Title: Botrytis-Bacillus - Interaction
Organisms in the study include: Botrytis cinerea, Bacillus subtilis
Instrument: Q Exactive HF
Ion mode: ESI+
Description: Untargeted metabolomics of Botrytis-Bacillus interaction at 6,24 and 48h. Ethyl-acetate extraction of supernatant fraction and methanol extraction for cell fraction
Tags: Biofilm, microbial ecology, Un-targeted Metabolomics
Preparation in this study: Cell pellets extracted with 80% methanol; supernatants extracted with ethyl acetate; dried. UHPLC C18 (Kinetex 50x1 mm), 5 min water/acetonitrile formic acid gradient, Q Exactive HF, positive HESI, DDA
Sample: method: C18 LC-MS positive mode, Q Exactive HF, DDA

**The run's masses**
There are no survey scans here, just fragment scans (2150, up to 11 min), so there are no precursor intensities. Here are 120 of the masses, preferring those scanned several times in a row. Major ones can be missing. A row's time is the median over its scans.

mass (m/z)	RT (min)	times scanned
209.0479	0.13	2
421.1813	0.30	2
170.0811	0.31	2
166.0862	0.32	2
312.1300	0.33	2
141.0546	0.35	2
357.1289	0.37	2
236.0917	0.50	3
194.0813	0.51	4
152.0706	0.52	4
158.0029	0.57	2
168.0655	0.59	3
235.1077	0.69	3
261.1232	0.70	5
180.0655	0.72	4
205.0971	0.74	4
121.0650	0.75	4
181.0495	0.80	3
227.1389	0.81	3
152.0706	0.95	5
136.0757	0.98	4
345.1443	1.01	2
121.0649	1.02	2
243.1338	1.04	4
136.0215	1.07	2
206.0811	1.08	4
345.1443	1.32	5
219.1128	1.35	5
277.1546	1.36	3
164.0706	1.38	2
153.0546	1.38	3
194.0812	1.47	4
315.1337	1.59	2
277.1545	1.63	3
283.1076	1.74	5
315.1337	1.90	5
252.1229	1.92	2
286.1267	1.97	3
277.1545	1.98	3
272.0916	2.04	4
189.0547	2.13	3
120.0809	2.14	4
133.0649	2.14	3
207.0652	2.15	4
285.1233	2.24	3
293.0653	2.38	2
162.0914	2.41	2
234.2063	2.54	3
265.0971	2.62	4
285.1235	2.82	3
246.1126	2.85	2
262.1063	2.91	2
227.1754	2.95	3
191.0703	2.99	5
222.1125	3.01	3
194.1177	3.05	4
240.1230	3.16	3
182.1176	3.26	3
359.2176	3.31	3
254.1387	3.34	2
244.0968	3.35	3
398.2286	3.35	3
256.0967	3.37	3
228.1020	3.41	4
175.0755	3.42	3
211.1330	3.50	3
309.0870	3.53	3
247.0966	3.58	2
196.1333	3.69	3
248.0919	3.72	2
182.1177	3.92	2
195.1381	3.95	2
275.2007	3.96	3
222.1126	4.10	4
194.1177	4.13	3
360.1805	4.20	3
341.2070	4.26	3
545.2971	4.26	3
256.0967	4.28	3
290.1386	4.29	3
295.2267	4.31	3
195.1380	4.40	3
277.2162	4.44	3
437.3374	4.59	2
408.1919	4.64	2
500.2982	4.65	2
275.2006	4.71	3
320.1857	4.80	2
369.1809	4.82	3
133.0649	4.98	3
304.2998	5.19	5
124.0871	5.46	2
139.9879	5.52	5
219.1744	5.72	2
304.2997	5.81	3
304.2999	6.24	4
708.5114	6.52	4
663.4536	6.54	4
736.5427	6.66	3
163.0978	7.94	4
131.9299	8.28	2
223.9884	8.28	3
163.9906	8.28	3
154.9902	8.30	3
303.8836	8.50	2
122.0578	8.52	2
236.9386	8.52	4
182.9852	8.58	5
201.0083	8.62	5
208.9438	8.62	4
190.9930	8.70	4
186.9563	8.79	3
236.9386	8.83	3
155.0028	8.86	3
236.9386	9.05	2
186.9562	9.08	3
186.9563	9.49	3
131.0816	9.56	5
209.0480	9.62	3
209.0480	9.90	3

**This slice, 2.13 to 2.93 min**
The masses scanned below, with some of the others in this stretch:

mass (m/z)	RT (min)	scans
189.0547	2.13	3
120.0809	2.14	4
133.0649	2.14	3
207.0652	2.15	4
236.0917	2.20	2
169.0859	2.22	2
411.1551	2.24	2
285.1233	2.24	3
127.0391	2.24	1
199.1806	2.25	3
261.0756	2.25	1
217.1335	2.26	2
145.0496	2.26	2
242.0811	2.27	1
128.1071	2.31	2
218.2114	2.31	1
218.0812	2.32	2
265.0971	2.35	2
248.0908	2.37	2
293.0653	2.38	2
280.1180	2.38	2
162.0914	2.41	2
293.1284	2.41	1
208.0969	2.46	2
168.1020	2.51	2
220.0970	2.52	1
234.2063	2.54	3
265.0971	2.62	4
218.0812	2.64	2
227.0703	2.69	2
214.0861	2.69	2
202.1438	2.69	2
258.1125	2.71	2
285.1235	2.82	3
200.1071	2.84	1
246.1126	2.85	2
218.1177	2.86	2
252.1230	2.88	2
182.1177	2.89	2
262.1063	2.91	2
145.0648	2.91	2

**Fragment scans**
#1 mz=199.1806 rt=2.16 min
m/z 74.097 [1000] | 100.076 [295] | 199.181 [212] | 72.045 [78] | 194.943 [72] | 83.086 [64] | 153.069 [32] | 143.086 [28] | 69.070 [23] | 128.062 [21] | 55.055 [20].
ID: Likely formula C11H22N2O ([M+H]+, ion C11H23N2O+). Likely class: Organic carbonic acids and derivatives.
Ranked candidates for C11H22N2O [M+H]+:
3-cyclohexyl-1,1-diethylurea, CCN(CC)C(=O)NC1CCCCC1, p=0.20
other, p=0.80
Peak assignments:
72.045 C3H6NO+
74.097 C4H12N+
83.086 C6H11+
100.076 C5H10NO+
199.181 precursor

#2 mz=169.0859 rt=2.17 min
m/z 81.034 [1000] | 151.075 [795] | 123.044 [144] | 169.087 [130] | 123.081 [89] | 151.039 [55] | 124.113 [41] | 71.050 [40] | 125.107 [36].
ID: Level 3: related to the [M+H]+ ion of Phloroglucinol, Oc1cc(O)cc(O)c1, with +C3H6 (+42.0470 Da). Formula C9H12O3, [M+H]+. The link is tentative.
Peak assignments:
71.050 C4H7O+
81.034 C5H5O+
123.081 C8H11O+
151.075 C9H11O2+
169.087 precursor

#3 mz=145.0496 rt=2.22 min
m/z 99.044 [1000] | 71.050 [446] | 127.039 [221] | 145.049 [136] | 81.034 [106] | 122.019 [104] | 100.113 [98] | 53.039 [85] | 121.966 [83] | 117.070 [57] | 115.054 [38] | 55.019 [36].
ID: Ion formula C6H9O4+; adduct and structure open.
Peak assignments:
53.039 C4H5+
71.050 C4H7O+
81.034 C5H5O+
99.044 C5H7O2+
127.039 C6H7O3+
145.049 precursor

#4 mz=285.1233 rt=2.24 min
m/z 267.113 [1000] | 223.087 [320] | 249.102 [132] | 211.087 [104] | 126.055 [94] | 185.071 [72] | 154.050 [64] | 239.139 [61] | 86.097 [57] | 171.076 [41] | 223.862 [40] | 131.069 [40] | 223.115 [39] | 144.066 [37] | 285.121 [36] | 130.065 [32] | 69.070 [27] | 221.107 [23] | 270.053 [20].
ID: Likely formula C16H16N2O3 ([M+H]+, ion C16H17N2O3+).
Ranked candidates for C16H16N2O3 [M+H]+:
Fusarindole D, O=C(CCC(O)CO)c1nccc2c1[nH]c1ccccc12, p=0.24
Fusarindole E, O=C(c1nccc2c1[nH]c1ccccc12)C(O)CCCO, p=0.06
O=C(CCCC(O)O)c1nccc2c1[nH]c1ccccc12 (in silico), p=0.04
O=C(CCCCO)c1nccc2c1[nH]c1ccc(O)cc12, p=0.04
other, p=0.62
Peak assignments:
126.055 C6H8NO2+
154.050 C7H8NO3+
171.076 C7H11N2O3+
185.071 C11H9N2O+
211.087 C13H11N2O+
223.087 C14H11N2O+
249.102 C16H13N2O+
267.113 C16H15N2O2+
285.121 precursor

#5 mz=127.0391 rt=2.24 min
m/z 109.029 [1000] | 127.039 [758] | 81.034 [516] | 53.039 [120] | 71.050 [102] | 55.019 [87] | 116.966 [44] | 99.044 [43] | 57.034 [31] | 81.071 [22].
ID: Ion formula C6H7O3+; adduct and structure open.
Peak assignments:
53.039 C4H5+
55.019 C3H3O+
71.050 C4H7O+
81.034 C5H5O+
99.044 C5H7O2+
109.029 C6H5O2+
127.039 precursor

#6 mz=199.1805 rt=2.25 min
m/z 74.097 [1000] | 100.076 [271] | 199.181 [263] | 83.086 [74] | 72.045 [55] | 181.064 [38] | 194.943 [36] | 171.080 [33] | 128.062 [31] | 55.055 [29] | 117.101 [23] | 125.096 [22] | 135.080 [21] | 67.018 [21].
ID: Likely formula C11H22N2O ([M+H]+, ion C11H23N2O+). Likely class: Organic carbonic acids and derivatives.
Ranked candidates for C11H22N2O [M+H]+:
3-cyclohexyl-1,1-diethylurea, CCN(CC)C(=O)NC1CCCCC1, p=0.20
other, p=0.80
Peak assignments:
72.045 C3H6NO+
74.097 C4H12N+
83.086 C6H11+
100.076 C5H10NO+
199.181 precursor

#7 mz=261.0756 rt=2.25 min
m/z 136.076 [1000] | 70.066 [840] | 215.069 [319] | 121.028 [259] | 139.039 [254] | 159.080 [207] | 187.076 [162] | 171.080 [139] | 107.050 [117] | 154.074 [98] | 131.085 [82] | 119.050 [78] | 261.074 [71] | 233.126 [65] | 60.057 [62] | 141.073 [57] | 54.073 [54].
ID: Precursor loses CH2O2 to 215.069, C2H2O3 to 187.076. By mass alone: 159.080 C11H11O+, 139.039 C7H7O3+, 131.085 C10H11+, 121.028 C7H5O2+, 107.050 C7H7O+, 70.066 C4H8N+. Commonly read as 70.066 (proline immonium), though other structures fit.

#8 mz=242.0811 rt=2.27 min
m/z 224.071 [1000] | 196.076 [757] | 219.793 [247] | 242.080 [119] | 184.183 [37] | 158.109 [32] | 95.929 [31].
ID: Likely formula C14H11NO3 ([M+H]+, ion C14H12NO3+).
Peak assignments:
196.076 C13H10NO+
224.071 C14H10NO2+
242.080 precursor

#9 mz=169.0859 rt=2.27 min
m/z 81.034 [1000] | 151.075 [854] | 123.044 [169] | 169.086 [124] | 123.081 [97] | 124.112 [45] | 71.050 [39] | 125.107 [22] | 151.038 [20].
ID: Likely formula C9H12O3 ([M+H]+, ion C9H13O3+).
Ranked candidates for C9H12O3 [M+H]+:
Furfuryl butyrate, CCCC(=O)OCc1ccco1, p=0.34
other, p=0.66
Peak assignments:
81.034 C5H5O+
123.044 C7H7O2+
123.081 C8H11O+
151.075 C9H11O2+
169.086 precursor

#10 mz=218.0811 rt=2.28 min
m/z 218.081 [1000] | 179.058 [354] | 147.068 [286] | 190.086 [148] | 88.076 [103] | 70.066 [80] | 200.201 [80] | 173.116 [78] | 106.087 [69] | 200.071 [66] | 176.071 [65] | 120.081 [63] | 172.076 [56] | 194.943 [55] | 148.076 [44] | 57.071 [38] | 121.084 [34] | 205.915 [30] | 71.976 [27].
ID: Ion formula C12H12NO3+; adduct and structure open.
Ranked candidates for C12H11NO3 [M+H]+:
1-(2-oxo-3,4-dihydro-1H-quinolin-6-yl)propane-1,2-dione, CC(=O)C(=O)c1ccc2c(c1)CCC(=O)N2, p=0.34
1-(1-methyl-2-oxo-3H-indol-5-yl)propane-1,2-dione, CC(=O)C(=O)c1ccc2c(c1)CC(=O)N2C, p=0.26
other, p=0.40
Peak assignments:
70.066 C4H8N+
120.081 C8H10N+
147.068 C9H9NO+•
148.076 C9H10NO+
172.076 C11H10NO+
176.071 C10H10NO2+
179.058 C9H9NO3+•
190.086 C11H12NO2+
200.071 C12H10NO2+
218.081 precursor

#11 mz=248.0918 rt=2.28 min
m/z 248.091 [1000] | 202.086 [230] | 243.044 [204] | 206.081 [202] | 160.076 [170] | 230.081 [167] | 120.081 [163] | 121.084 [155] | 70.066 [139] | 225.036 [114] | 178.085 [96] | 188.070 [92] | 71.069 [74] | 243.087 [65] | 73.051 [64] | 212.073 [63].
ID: Ion formula C13H14NO4+; adduct and structure open.
Peak assignments:
70.066 C4H8N+
120.081 C8H10N+
160.076 C10H10NO+
202.086 C12H12NO2+
206.081 C11H12NO3+
230.081 C13H12NO3+
248.091 precursor

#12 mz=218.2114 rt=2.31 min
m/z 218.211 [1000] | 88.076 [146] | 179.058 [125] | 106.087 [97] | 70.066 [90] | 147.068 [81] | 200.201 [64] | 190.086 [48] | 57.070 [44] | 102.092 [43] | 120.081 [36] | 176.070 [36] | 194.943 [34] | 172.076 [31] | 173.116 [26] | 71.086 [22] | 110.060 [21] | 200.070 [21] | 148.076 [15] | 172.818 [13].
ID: Ion formula C12H28NO2+; adduct and structure open.
Peak assignments:
57.070 C4H9+
71.086 C5H11+
200.201 C12H26NO+
218.211 precursor

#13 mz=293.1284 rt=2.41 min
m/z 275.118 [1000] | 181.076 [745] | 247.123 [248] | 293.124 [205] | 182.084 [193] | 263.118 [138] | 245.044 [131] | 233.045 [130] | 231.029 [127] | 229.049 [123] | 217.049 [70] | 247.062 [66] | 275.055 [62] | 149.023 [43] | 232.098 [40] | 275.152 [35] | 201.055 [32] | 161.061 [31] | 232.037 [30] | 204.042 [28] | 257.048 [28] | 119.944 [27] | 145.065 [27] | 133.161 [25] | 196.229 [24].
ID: Ion formula C18H17N2O2+; adduct and structure open.
Peak assignments:
181.076 C12H9N2+
182.084 C12H10N2+•
247.123 C17H15N2+
263.118 C17H15N2O+
275.118 C18H15N2O+

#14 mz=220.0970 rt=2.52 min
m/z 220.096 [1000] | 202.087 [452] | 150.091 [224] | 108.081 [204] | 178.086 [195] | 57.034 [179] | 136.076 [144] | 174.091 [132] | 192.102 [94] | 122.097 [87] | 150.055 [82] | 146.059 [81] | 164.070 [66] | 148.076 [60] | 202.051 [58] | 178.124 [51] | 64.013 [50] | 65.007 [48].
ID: Ion formula C12H14NO3+; adduct and structure open.
Peak assignments:
57.034 C3H5O+
108.081 C7H10N+
122.097 C8H12N+
136.076 C8H10NO+
146.059 C9H8NO+
148.076 C9H10NO+
150.055 C8H8NO2+
150.091 C9H12NO+
174.091 C11H12NO+
178.086 C10H12NO2+
192.102 C11H14NO2+
202.087 C12H12NO2+
220.096 precursor

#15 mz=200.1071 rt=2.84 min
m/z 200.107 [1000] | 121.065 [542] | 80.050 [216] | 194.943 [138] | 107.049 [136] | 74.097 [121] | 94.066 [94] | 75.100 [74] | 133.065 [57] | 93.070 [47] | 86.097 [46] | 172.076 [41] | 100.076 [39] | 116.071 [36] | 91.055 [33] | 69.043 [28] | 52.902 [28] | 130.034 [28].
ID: Ion formula C13H14NO+; adduct and structure open.
Peak assignments:
80.050 C5H6N+
91.055 C7H7+
93.070 C7H9+
94.066 C6H8N+
100.076 C5H10NO+
107.049 C7H7O+
121.065 C8H9O+
133.065 C9H9O+
172.076 C11H10NO+
200.107 precursor

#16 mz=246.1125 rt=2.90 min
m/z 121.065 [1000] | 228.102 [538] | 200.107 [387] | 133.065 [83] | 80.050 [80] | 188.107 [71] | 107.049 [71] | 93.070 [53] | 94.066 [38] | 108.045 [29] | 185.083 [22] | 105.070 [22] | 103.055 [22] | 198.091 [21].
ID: Ion formula C14H16NO3+; adduct and structure open.
Peak assignments:
80.050 C5H6N+
93.070 C7H9+
107.049 C7H7O+
121.065 C8H9O+
133.065 C9H9O+
188.107 C12H14NO+
200.107 C13H14NO+
228.102 C14H14NO2+

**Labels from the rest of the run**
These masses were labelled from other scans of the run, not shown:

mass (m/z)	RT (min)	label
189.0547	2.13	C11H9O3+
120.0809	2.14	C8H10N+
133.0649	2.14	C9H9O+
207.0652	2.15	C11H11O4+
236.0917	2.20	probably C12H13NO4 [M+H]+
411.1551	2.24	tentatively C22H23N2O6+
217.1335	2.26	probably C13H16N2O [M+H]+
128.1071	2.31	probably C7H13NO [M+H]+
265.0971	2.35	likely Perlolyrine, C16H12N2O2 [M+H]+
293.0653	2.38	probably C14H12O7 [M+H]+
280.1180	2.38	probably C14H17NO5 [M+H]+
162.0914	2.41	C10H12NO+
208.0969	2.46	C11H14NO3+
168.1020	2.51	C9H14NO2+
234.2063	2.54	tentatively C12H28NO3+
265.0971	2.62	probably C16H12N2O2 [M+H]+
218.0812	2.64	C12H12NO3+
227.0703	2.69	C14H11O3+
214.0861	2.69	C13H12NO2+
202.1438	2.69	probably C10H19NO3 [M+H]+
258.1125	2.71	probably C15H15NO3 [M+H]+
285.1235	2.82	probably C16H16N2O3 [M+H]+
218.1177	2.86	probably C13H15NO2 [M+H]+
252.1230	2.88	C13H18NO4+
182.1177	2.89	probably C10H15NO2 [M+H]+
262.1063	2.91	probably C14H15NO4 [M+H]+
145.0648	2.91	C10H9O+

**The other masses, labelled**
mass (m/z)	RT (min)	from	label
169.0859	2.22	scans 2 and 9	probably C9H12O3 [M+H]+
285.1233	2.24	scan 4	probably C16H16N2O3 [M+H]+
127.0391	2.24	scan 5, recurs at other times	C6H7O3+ (perhaps background, or a peak's tail)
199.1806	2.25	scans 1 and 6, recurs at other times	probably C11H22N2O [M+H]+ (perhaps background, or a peak's tail)
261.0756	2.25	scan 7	not assigned
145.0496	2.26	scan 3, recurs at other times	C6H9O4+ (perhaps background, or a peak's tail)
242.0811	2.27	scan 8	probably C14H11NO3 [M+H]+
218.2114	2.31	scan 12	C12H28NO2+
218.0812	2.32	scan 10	C12H12NO3+
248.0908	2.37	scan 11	C13H14NO4+
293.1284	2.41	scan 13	C18H17N2O2+
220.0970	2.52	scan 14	C12H14NO3+
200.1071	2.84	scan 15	C13H14NO+
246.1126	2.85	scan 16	C14H16NO3+